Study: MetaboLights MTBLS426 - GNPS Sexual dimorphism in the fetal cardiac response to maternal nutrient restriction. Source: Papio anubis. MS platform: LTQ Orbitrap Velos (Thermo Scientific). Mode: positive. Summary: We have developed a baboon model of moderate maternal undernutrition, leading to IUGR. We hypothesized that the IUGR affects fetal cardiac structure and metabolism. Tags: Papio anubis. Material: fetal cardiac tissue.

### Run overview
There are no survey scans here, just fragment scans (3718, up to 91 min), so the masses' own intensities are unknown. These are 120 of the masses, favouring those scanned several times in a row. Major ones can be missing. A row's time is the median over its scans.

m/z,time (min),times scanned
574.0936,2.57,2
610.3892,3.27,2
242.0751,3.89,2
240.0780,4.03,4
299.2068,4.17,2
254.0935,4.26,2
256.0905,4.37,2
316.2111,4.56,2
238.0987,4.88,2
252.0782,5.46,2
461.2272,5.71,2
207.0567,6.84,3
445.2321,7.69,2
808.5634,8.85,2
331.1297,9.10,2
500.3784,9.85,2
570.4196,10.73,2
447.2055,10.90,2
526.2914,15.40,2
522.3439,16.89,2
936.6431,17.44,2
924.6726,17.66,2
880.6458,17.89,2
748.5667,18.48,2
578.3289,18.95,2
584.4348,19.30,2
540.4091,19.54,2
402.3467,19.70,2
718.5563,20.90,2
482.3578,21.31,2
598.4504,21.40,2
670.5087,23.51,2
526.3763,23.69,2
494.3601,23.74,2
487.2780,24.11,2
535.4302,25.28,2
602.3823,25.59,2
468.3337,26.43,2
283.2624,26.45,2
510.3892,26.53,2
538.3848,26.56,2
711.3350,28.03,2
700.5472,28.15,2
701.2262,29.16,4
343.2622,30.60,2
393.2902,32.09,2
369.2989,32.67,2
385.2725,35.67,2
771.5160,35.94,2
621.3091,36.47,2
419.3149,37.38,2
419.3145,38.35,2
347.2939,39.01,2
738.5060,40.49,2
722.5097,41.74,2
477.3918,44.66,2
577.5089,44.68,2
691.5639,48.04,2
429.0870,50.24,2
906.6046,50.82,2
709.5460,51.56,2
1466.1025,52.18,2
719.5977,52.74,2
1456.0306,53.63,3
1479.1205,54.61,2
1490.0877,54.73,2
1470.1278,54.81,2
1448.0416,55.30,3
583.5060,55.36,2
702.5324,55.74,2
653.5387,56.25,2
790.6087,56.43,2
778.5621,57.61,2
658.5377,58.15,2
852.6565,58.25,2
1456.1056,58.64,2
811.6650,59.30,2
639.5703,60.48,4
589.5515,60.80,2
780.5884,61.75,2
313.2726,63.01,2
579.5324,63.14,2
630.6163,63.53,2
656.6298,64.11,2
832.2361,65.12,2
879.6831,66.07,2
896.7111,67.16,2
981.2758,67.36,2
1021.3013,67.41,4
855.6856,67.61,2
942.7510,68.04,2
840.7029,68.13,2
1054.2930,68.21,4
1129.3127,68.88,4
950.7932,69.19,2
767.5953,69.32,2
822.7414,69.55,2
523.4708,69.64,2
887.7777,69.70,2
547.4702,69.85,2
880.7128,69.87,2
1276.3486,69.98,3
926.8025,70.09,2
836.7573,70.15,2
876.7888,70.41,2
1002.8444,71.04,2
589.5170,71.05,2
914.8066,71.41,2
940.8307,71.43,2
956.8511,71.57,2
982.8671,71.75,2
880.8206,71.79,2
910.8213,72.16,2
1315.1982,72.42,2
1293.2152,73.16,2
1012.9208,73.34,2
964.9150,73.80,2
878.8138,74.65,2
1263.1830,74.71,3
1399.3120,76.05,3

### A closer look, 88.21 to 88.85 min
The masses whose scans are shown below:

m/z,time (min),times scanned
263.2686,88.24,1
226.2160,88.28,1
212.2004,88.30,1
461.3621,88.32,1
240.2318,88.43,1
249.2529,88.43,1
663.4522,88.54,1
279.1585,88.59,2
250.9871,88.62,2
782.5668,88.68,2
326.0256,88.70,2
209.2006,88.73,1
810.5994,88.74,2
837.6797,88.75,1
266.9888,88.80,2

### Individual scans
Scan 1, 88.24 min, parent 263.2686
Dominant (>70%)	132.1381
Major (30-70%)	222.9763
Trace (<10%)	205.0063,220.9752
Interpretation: Tentative composition C14H35N2O2+.
Peak assignments:
  132.1381 C7H18NO+

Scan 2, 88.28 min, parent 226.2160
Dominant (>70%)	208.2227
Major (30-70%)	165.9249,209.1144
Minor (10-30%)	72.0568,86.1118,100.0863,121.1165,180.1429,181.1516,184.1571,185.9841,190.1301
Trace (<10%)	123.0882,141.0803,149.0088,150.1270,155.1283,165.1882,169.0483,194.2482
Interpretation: Tentative composition C14H28NO+. A better scan would help confirm this. Some main peaks are unassigned, so the spectrum may be mixed.

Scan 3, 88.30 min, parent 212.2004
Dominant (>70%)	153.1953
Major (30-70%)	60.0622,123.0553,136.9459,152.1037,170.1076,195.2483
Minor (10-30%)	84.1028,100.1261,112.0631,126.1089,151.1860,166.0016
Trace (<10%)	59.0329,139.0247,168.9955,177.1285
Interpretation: Tentative composition C13H26NO+. Some main peaks are unassigned, so the spectrum may be mixed.

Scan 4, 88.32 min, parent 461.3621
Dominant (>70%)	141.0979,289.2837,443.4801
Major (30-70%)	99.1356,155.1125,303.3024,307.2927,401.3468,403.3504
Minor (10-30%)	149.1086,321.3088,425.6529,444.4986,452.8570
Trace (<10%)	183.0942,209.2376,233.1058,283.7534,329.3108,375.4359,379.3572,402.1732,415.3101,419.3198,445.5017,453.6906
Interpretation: Tentative composition C29H49O4+. A better scan would help confirm this. Some main peaks are unassigned, so the spectrum may be mixed.

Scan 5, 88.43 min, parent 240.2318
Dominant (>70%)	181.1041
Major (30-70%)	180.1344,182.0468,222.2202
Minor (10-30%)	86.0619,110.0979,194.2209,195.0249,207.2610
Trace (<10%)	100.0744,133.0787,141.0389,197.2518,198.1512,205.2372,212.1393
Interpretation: Tentative composition C15H30NO+. Some main peaks are unassigned, so the spectrum may be mixed.

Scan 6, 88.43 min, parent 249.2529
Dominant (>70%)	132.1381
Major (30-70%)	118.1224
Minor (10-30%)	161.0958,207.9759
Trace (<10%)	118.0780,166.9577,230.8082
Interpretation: Small ions: 132.1381 C7H18NO+, 118.1224 C6H16NO+.

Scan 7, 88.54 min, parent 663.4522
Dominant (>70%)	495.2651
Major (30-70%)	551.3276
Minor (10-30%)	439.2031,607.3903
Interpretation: [M+H]+ of C42H63O4P, probably Tris(2,4-di-tert-butylphenyl)phosphate, CC(C)(C)c1ccc(OP(=O)(Oc2ccc(C(C)(C)C)cc2C(C)(C)C)Oc2ccc(C(C)(C)C)cc2C(C)(C)C)c(C(C)(C)C)c1.
Ranked candidates for C42H63O4P [M+H]+:
  Tris(2,4-di-tert-butylphenyl)phosphate, CC(C)(C)c1ccc(OP(=O)(Oc2ccc(C(C)(C)C)cc2C(C)(C)C)Oc2ccc(C(C)(C)C)cc2C(C)(C)C)c(C(C)(C)C)c1, p=0.80
  tris(3,5-ditert-butylphenyl) phosphate, CC(C)(C)c1cc(OP(=O)(Oc2cc(C(C)(C)C)cc(C(C)(C)C)c2)Oc2cc(C(C)(C)C)cc(C(C)(C)C)c2)cc(C(C)(C)C)c1, p=0.04
  not listed, p=0.16
Peak assignments:
  607.3903 C38H56O4P+
  551.3276 C34H48O4P+
  495.2651 C30H40O4P+
  439.2031 C26H32O4P+

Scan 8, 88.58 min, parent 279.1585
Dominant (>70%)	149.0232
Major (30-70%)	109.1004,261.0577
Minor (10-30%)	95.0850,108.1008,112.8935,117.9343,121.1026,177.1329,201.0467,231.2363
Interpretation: C16H23O4+; most likely C16H22O4 as [M+H]+. No structure assigned.

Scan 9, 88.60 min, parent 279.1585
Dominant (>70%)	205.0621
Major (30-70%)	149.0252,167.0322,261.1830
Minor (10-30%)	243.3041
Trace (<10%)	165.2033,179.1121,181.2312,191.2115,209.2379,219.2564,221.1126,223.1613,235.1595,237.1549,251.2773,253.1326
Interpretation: The ion is C16H23O4+. A better scan would help confirm this. Some main peaks are unassigned, so the spectrum may be mixed.

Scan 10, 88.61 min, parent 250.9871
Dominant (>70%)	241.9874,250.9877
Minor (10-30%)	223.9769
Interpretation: Reads as inorganic or metal-containing ion.

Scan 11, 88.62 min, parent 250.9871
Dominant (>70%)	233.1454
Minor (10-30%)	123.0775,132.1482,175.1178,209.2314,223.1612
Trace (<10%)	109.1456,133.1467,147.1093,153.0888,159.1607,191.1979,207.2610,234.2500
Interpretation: Reads as inorganic or metal-containing ion. A better scan would help confirm this.

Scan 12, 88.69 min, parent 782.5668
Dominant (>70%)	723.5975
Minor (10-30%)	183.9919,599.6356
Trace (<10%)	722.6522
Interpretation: The ion is C42H82NNaO8P+. A better scan would help confirm this.

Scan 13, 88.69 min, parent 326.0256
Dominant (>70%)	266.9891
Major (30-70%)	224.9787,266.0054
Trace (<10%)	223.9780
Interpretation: Neutral losses: C2H4O2 to 266.0054. Formula candidates: C12H12N3O4S2+ 0.80. The first would be C12H11N3O4S2 as [M+H]+. Assuming C12H12N3O4S2+: assigned product ions: 266.9891 C10H7N2O3S2+, 266.0054 C10H8N3O2S2+, 224.9787 C8H5N2O2S2+, 223.9780 C4H6N3O4S2+.

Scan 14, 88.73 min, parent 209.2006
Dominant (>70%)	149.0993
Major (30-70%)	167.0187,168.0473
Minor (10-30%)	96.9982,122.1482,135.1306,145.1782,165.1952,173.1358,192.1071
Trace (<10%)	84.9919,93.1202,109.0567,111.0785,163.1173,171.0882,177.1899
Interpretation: The ion is C13H25N2+. A better scan would help confirm this. Some main peaks are unassigned, so the spectrum may be mixed.

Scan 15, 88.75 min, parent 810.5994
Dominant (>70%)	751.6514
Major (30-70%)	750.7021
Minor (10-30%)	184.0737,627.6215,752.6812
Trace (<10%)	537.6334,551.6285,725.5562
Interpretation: Tentative composition C46H85NO8P+. Some main peaks are unassigned, so the spectrum may be mixed.

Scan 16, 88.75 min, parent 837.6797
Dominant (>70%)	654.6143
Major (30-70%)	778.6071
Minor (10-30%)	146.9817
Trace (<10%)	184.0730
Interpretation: Likely the lipid SM 42:1;O2 (C47H95N2O6P, [M+Na]+).
Peak assignments:
  778.6071 C44H86NNaO6P+
  146.9817 C2H5NaO4P+

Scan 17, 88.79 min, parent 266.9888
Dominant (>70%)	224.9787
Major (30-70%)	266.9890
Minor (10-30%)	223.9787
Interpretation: Reads as inorganic or metal-containing ion.

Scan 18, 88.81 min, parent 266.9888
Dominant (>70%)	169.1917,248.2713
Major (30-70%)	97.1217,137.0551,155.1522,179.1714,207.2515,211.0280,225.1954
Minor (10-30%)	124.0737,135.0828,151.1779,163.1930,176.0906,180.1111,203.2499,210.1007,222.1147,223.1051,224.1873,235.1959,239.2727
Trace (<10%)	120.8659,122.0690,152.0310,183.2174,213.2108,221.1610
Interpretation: Reads as inorganic or metal-containing ion. A better scan would help confirm this.

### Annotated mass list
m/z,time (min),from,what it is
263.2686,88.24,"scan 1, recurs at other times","tentatively C14H35N2O2+ (perhaps background, or a peak's tail)"
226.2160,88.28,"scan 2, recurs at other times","tentatively C14H28NO+ (the spectrum may be mixed) (perhaps background, or a peak's tail)"
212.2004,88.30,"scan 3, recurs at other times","tentatively C13H26NO+ (the spectrum may be mixed) (perhaps background, or a peak's tail)"
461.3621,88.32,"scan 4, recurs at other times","tentatively C29H49O4+ (the spectrum may be mixed) (perhaps background, or a peak's tail)"
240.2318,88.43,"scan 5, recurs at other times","tentatively C15H30NO+ (the spectrum may be mixed) (perhaps background, or a peak's tail)"
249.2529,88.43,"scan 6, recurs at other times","unassigned (perhaps background, or a peak's tail)"
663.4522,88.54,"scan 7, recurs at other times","likely Tris(2,4-di-tert-butylphenyl)phosphate, C42H63O4P [M+H]+, usually a lab contaminant (perhaps background, or a peak's tail)"
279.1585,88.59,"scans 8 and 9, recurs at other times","probably C16H22O4 [M+H]+ (perhaps background, or a peak's tail)"
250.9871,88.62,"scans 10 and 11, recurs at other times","probably an inorganic or metal-containing ion (perhaps background, or a peak's tail)"
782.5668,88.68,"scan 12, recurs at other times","probably C42H82NNaO8P+ (perhaps background, or a peak's tail)"
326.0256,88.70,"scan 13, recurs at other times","unassigned (perhaps background, or a peak's tail)"
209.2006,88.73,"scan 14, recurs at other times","probably C13H25N2+ (the spectrum may be mixed) (perhaps background, or a peak's tail)"
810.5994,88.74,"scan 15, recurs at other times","tentatively C46H85NO8P+ (the spectrum may be mixed) (perhaps background, or a peak's tail)"
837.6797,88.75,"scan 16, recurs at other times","likely SM 42:1;O2, C47H95N2O6P [M+Na]+ (perhaps background, or a peak's tail)"
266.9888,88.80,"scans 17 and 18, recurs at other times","probably an inorganic or metal-containing ion (perhaps background, or a peak's tail)"